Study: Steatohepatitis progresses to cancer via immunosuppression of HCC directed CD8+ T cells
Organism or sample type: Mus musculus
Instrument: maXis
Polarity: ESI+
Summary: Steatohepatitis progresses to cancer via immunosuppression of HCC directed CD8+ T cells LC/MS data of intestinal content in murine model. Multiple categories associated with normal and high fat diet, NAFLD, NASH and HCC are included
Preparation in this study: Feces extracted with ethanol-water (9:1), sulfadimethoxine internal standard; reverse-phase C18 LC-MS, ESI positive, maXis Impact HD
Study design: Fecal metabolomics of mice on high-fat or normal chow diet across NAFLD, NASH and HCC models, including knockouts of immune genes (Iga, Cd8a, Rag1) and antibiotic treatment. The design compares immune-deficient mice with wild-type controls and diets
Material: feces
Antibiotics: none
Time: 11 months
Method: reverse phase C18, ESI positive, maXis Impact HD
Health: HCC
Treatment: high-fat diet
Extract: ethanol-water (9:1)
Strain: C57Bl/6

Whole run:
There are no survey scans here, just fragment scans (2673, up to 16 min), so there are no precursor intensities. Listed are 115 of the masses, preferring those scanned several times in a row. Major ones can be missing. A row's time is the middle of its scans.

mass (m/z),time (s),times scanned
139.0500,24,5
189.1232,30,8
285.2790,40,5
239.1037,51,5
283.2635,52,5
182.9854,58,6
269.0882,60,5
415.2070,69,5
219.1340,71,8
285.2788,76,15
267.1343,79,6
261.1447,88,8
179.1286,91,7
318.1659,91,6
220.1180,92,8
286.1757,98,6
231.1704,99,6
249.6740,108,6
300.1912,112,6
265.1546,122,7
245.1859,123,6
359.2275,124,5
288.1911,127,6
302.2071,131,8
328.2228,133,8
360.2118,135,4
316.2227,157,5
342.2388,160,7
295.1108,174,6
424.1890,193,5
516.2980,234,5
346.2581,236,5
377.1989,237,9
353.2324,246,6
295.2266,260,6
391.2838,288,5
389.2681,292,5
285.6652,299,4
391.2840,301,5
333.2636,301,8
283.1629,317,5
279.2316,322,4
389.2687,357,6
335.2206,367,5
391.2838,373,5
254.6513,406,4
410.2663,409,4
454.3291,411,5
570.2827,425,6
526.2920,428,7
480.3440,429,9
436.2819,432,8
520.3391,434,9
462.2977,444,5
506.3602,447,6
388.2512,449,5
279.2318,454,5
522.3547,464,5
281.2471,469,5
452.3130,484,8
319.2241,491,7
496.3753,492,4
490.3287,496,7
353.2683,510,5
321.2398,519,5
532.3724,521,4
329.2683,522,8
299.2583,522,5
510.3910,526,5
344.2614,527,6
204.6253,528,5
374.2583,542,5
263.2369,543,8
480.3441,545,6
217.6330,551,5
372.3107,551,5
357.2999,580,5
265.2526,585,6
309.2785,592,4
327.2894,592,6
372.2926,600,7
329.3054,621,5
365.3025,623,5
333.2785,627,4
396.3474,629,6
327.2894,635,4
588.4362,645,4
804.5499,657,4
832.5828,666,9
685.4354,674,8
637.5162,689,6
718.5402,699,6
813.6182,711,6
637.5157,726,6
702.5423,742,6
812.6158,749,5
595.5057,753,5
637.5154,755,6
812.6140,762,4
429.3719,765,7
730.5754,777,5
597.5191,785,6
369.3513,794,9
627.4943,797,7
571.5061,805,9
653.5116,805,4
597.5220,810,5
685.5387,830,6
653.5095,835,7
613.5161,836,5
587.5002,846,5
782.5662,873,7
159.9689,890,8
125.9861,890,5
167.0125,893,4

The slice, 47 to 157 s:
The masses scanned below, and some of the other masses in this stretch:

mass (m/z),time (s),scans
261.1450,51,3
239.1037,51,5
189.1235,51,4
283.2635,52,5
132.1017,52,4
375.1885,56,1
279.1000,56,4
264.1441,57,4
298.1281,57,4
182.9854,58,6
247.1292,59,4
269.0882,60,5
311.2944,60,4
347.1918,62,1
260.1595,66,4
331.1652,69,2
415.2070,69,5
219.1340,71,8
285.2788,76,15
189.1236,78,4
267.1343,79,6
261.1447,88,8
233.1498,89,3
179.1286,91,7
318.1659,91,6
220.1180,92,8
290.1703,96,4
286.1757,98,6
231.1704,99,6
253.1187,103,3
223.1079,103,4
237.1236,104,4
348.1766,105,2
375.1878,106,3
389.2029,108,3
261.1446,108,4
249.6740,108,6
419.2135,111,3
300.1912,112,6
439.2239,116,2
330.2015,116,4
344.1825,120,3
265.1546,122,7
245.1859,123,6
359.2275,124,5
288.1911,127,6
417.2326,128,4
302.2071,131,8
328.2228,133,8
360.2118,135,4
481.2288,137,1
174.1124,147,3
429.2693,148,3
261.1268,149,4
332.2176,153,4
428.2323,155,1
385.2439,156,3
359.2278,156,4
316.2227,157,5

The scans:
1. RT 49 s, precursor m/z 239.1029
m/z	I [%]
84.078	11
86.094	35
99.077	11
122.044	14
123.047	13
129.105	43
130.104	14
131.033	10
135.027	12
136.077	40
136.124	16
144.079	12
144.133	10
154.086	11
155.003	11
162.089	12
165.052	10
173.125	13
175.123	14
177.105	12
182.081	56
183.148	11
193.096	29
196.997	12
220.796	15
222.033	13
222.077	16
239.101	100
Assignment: [M+H]+ of C11H14N2O4; a weak lead is Gly-Tyr, NCC(=O)NC(Cc1ccc(O)cc1)C(=O)O or something close to it.

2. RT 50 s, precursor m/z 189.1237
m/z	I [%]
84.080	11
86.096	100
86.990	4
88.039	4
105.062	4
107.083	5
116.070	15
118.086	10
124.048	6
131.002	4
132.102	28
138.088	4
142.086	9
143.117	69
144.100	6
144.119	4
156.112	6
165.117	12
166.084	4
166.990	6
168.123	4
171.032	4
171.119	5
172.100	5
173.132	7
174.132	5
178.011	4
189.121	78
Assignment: Mass differences fit CH2O2 to 143.117. Ranked ion formulas (unconfirmed): C8H17N2O3+, score 0.79. Top candidate: [M+H]+ of C8H16N2O3. Under C8H17N2O3+: peaks explained: 143.117 C7H15N2O+, 142.086 C7H12NO2+, 132.102 C6H14NO2+, 118.086 C5H12NO2+, 116.070 C5H10NO2+, 88.039 C3H6NO2+, 86.096 C5H12N+, 84.080 C5H10N+. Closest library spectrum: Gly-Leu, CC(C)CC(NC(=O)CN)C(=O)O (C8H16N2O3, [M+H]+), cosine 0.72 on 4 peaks; too weak to name it.

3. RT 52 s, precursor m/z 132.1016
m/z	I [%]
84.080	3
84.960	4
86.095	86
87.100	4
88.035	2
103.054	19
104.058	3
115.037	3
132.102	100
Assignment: [M+H]+ of C6H13NO2; a weak lead is Leucine, CC(C)CC(N)C(=O)O or something close to it. Confidence 0.54. Likely class: Carboxylic acids and derivatives. This scan alone may not settle the call.
Annotated peaks: 86.095 C5H12N+ loss of CH2O2; 132.102 precursor

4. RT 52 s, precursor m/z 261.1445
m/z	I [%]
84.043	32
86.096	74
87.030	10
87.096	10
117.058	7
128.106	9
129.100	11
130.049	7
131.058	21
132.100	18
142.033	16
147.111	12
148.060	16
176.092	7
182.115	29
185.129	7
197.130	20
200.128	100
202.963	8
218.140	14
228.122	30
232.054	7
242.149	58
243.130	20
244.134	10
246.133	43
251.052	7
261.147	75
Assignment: Low-mass fragments fit 148.060 C5H10NO4+, 86.096 C5H12N+.

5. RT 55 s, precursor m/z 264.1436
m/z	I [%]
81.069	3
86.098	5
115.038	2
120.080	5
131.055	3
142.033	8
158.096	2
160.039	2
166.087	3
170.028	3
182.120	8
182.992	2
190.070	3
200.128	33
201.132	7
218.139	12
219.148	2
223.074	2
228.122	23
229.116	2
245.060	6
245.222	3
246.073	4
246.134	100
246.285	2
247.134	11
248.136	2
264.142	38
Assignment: Composition C11H22NO6+; not identified further. This scan alone may not settle the call.

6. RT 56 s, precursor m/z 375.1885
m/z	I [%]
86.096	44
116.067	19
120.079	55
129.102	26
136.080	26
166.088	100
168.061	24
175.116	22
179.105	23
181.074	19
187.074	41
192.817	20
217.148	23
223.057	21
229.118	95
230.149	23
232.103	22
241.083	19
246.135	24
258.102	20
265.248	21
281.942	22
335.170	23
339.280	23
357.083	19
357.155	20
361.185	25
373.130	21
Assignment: Ion formula probably C15H27N4O7+. This scan alone may not settle the call.

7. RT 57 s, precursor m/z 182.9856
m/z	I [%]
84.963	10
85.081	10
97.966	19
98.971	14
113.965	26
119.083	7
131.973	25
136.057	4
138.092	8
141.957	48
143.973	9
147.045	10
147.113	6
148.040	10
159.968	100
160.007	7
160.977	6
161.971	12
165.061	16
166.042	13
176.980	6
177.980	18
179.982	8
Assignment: Reads as inorganic or metal-containing ion. Confidence 0.80.

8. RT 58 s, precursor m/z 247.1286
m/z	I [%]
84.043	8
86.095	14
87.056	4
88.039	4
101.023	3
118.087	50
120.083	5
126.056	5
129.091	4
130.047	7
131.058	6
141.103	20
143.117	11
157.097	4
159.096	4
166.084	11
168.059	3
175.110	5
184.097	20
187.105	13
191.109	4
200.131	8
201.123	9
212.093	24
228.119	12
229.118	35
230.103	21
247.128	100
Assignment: Likely formula C10H18N2O5 ([M+H]+, ion C10H19N2O5+). Confidence 0.83. Likely class: Carboxylic acids and derivatives. This scan alone may not settle the call.
Candidates for C10H18N2O5 [M+H]+, with the chance of each: gamma-glutamylvaline, CC(C)C(NC(=O)CCC(N)C(=O)O)C(=O)O, p=0.18; 2-amino-5-[[(1S)-1-carboxybutyl]amino]-5-oxopentanoic acid, CCCC(NC(=O)CCC(N)C(=O)O)C(=O)O, p=0.16; none of these, p=0.66
Annotated peaks: 84.043 C4H6NO+; 88.039 C3H6NO2+; 101.023 C4H5O3+; 118.087 C5H12NO2+; 129.091 C7H13O2+; 143.117 C7H15N2O+; 157.097 C7H13N2O2+ loss of C3H6O3; 184.097 C9H14NO3+ loss of CH5NO2; 201.123 C9H17N2O3+ loss of CH2O2; 229.118 C10H17N2O4+ loss of H2O; 247.128 precursor

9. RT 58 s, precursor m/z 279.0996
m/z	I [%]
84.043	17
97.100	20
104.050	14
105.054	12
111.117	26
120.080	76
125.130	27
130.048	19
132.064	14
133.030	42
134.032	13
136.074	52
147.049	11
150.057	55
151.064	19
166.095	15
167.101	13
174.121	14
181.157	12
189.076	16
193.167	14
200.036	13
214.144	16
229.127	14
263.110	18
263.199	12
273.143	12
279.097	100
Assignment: Mass differences fit C5H7NO3 to 150.057. Low-mass fragments fit 111.117 C8H15+, 105.054 C4H9O3+.

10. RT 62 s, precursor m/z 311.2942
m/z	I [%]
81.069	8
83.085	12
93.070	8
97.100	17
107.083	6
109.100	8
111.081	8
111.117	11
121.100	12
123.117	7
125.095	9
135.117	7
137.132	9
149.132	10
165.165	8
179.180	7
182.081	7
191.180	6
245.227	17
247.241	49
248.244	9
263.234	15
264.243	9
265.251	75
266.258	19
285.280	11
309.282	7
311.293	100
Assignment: Likely formula C20H38O2 ([M+H]+, ion C20H39O2+). This scan alone may not settle the call. Confidence 0.73.
Annotated peaks: 81.069 C6H9+; 83.085 C6H11+; 93.070 C7H9+; 97.100 C7H13+; 111.117 C8H15+; 123.117 C9H15+; 135.117 C10H15+; 137.132 C10H17+; 149.132 C11H17+; 179.180 C13H23+; 245.227 C18H29+; 247.241 C18H31+; 265.251 C18H33O+ loss of C2H6O; 311.293 precursor

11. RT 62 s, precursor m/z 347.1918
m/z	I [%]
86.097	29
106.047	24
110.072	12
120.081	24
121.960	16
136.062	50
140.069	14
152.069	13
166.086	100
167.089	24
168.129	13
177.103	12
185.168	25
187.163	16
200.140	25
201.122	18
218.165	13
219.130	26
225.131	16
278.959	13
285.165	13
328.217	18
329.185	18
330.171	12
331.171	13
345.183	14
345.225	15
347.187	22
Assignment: Ion formula probably C14H27N4O6+. This scan alone may not settle the call.

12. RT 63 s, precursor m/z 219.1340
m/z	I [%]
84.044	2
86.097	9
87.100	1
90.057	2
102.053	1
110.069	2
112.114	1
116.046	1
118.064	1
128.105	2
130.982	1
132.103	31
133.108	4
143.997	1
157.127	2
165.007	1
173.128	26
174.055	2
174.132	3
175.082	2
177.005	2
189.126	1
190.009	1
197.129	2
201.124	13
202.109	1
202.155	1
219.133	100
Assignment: Likely formula C9H18N2O4 ([M+H]+, ion C9H19N2O4+). This scan alone may not settle the call. Confidence 0.91.
Candidates for C9H18N2O4 [M+H]+, with the chance of each: Serylleucine, CC(C)CC(NC(=O)C(N)CO)C(=O)O, p=0.19; CC(C)CC(NC(=O)C(O)CN)C(=O)O, p=0.10; none of these, p=0.71
Annotated peaks: 84.044 C4H6NO+; 86.097 C5H12N+; 132.103 C6H14NO2+ loss of C3H5NO2; 173.128 C8H17N2O2+ loss of CH2O2; 219.133 precursor

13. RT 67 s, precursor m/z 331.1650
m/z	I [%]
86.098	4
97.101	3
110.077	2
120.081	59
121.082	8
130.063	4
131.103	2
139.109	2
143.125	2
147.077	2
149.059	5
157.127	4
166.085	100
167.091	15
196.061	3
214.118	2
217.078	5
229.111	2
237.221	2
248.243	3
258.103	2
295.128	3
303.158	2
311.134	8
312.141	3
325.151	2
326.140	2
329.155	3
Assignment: Composition C18H23N2O4+; not identified further. This scan alone may not settle the call. Confidence 0.98.
Annotated peaks: 120.081 C8H10N+; 149.059 C9H9O2+; 166.085 C9H12NO2+

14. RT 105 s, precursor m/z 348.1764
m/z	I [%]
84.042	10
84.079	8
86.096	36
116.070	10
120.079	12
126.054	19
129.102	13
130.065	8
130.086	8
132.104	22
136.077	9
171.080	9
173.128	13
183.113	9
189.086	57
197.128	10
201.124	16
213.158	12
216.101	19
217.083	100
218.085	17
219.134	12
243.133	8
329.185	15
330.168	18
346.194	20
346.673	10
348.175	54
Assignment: Likely formula C14H25N3O7 ([M+H]+, ion C14H26N3O7+). Confidence 0.97.
Annotated peaks: 86.096 C5H12N+; 116.070 C5H10NO2+; 126.054 C6H8NO2+; 129.102 C6H13N2O+; 130.065 C9H8N+; 130.086 C6H12NO2+; 171.080 C12H11O+; 173.128 C8H17N2O2+; 183.113 C9H15N2O2+; 189.086 C7H13N2O4+; 197.128 C10H17N2O2+; 201.124 C9H17N2O3+; 216.101 C13H14NO2+; 219.134 C9H19N2O4+; 243.133 C11H19N2O4+; 348.175 precursor

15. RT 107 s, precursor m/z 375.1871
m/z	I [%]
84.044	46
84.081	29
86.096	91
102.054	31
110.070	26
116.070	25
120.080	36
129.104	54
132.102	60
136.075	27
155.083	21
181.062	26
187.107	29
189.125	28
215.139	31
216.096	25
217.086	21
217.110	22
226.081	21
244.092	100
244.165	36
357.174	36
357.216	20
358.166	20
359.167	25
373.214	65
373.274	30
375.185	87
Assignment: Ion formula probably C15H27N4O7+. Confidence 0.53.
Candidates for C15H26N4O7 [M+H]+, with the chance of each: Glu-Asn-Ile, CCC(C)C(NC(=O)C(CC(N)=O)NC(=O)C(N)CCC(=O)O)C(=O)O, p=0.13; Gln-Asp-Ile, CCC(C)C(NC(=O)C(CC(=O)O)NC(=O)C(N)CCC(N)=O)C(=O)O, p=0.07; none of these, p=0.80
Annotated peaks: 84.044 C4H6NO+; 84.081 C5H10N+; 86.096 C5H12N+; 102.054 C4H8NO2+; 116.070 C5H10NO2+; 120.080 C8H10N+; 132.102 C6H14NO2+; 136.075 C8H10NO+; 187.107 C8H15N2O3+; 215.139 C10H19N2O3+; 217.086 C13H13O3+; 217.110 C13H15NO2+•; 244.092 C9H14N3O5+; 244.165 C11H22N3O3+; 375.185 precursor

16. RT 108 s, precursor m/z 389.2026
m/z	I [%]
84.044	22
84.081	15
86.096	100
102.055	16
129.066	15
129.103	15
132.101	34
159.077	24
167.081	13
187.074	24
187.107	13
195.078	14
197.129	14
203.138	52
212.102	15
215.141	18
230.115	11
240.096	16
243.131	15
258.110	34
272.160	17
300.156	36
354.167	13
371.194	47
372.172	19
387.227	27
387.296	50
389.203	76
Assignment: Likely formula C16H28N4O7 ([M+H]+, ion C16H29N4O7+). This scan alone may not settle the call. Confidence 0.91.
Annotated peaks: 84.044 C4H6NO+; 84.081 C5H10N+; 86.096 C5H12N+; 102.055 C4H8NO2+; 129.066 C5H9N2O2+; 132.101 C6H14NO2+; 159.077 C6H11N2O3+; 167.081 C8H11N2O2+; 187.107 C8H15N2O3+; 197.129 C10H17N2O2+; 203.138 C9H19N2O3+; 212.102 C9H14N3O3+; 215.141 C13H17N3+•; 243.131 C6H19N4O6+; 272.160 C12H22N3O4+; 300.156 C13H22N3O5+ loss of C3H7NO2; 354.167 C16H24N3O6+ loss of H2O + NH3; 371.194 C16H27N4O6+ loss of H2O; 389.203 precursor

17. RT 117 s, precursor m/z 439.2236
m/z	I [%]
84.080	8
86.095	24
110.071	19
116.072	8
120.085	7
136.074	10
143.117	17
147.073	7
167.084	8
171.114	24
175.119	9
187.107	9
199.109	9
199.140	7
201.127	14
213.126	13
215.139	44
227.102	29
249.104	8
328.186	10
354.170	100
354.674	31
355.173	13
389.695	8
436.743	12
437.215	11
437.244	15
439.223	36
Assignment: Low-mass fragments fit 110.071 C5H8N3+, 84.080 C5H10N+.

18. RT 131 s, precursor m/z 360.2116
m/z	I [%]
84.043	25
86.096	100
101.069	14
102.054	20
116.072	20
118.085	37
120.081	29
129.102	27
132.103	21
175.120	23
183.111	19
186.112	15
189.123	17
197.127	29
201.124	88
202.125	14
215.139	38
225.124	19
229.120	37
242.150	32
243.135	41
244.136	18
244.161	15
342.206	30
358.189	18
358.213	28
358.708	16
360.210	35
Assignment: Likely formula C16H29N3O6 ([M+H]+, ion C16H30N3O6+). Confidence 0.88.
Annotated peaks: 84.043 C4H6NO+; 86.096 C5H12N+; 102.054 C4H8NO2+; 118.085 C5H12NO2+; 120.081 C8H10N+; 129.102 C6H13N2O+; 132.103 C6H14NO2+; 186.112 C9H16NO3+; 189.123 C8H17N2O3+; 201.124 C9H17N2O3+; 215.139 C10H19N2O3+; 242.150 C11H20N3O3+; 360.210 precursor

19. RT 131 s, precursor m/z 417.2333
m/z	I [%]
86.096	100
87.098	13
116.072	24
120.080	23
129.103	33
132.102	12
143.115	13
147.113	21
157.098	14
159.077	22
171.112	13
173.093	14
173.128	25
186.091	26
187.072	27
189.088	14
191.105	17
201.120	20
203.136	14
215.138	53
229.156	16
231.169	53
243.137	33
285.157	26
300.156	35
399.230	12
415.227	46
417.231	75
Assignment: Low-mass fragments fit 159.077 C6H11N2O3+, 132.102 C6H14NO2+, 86.096 C5H12N+.

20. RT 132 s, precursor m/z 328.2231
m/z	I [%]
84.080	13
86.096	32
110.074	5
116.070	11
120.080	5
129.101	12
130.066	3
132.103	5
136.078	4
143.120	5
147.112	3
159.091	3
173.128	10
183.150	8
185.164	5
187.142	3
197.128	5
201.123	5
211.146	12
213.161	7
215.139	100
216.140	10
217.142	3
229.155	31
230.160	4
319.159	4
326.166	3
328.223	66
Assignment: Likely formula C16H29N3O4 ([M+H]+, ion C16H30N3O4+). Confidence 0.96.
Candidates for C16H29N3O4 [M+H]+, with the chance of each: CCC(C)C(NC(=O)C1CCCN1C(=O)C(N)C(C)C)C(=O)O, p=0.24; Diprotin B, CC(C)CC(NC(=O)C1CCCN1C(=O)C(N)C(C)C)C(=O)O, p=0.17; Ile-Pro-Val, CCC(C)C(N)C(=O)N1CCCC1C(=O)NC(C(=O)O)C(C)C, p=0.07; none of these, p=0.52
Annotated peaks: 84.080 C5H10N+; 86.096 C5H12N+; 116.070 C5H10NO2+; 120.080 C8H10N+; 132.103 C6H14NO2+; 173.128 C8H17N2O2+; 183.150 C10H19N2O+; 185.164 C10H21N2O+; 197.128 C10H17N2O2+; 201.123 C9H17N2O3+; 215.139 C10H19N2O3+; 229.155 C11H21N2O3+ loss of C5H9NO; 328.223 precursor

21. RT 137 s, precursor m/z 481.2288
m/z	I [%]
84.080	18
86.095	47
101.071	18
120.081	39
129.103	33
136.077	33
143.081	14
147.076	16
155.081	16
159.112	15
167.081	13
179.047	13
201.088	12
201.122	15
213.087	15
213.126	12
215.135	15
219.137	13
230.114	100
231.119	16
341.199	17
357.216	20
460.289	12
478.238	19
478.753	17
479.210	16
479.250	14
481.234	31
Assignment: Low-mass fragments fit 159.112 C7H15N2O2+, 155.081 C7H11N2O2+, 147.076 C5H11N2O3+, 143.081 C6H11N2O2+, 129.103 C6H13N2O+, 120.081 C8H10N+, 101.071 C4H9N2O+.

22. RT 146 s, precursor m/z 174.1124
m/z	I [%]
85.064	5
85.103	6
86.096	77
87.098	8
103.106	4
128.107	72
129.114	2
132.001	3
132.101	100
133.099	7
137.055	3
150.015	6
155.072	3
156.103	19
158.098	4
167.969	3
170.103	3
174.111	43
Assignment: [M+H]+, C8H15NO3, CC(=O)NC(CC(C)C)C(=O)O, N-acetyl-l-leucine [level 2] Regioisomers cannot be ruled out by MS2.
Annotated peaks: 86.096 C5H12N+ loss of C3H4O3; 128.107 C7H14NO+ loss of CH2O2; 132.101 C6H14NO2+ loss of C2H2O; 174.111 precursor

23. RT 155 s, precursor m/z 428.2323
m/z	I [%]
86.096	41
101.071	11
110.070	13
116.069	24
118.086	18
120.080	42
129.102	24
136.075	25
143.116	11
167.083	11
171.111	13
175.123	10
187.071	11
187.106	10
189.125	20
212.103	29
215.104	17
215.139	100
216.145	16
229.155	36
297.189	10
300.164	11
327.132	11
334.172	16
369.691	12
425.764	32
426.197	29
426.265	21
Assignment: Low-mass fragments fit 118.086 C5H12NO2+, 110.070 C5H8N3+, 101.071 C4H9N2O+, 86.096 C5H12N+.

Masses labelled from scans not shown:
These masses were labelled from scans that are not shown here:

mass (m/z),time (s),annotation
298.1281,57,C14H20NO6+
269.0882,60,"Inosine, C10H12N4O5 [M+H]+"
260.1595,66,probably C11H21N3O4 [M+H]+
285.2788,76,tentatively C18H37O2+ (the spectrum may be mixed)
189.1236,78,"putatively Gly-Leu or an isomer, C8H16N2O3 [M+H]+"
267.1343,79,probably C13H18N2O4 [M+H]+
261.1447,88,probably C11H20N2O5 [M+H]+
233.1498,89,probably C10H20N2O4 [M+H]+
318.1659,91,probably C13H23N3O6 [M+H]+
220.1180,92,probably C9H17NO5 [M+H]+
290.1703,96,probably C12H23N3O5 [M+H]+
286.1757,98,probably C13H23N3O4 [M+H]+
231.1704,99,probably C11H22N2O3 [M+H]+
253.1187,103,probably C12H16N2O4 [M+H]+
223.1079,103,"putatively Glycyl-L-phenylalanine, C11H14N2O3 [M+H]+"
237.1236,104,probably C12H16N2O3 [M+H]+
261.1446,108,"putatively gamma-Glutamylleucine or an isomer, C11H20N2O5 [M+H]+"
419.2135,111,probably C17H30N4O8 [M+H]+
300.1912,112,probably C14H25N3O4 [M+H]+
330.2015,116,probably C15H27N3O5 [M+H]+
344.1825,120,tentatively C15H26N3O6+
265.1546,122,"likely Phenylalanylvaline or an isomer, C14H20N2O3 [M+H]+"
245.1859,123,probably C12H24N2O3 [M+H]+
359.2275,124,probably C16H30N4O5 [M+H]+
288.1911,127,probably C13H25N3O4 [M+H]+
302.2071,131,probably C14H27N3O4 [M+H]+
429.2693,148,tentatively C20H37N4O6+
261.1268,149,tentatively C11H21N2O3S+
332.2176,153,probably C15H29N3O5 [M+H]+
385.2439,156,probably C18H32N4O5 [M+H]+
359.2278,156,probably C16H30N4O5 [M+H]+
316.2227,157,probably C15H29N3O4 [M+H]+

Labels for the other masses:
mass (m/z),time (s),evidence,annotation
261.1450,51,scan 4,no label
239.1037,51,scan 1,"tentatively Gly-Tyr or an isomer, C11H14N2O4 [M+H]+"
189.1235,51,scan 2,no label
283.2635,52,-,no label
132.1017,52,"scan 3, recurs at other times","tentatively Leucine or an isomer, C6H13NO2 [M+H]+ (perhaps background, or a peak's tail)"
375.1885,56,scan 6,tentatively C15H27N4O7+
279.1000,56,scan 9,no label
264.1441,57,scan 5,probably C11H22NO6+
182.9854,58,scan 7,probably an inorganic or metal-containing ion
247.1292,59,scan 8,probably C10H18N2O5 [M+H]+
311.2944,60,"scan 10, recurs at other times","probably C20H38O2 [M+H]+ (perhaps background, or a peak's tail)"
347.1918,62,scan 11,tentatively C14H27N4O6+
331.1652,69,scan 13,probably C18H23N2O4+
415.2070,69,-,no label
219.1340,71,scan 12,probably C9H18N2O4 [M+H]+
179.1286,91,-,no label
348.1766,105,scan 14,probably C14H25N3O7 [M+H]+
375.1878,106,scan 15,tentatively C15H27N4O7+
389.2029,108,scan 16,probably C16H28N4O7 [M+H]+
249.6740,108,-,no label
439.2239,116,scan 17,no label
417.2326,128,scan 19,no label
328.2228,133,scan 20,probably C16H29N3O4 [M+H]+
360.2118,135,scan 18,probably C16H29N3O6 [M+H]+
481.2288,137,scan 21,no label
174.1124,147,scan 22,"putatively N-acetyl-l-leucine or an isomer, C8H15NO3 [M+H]+"
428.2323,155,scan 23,no label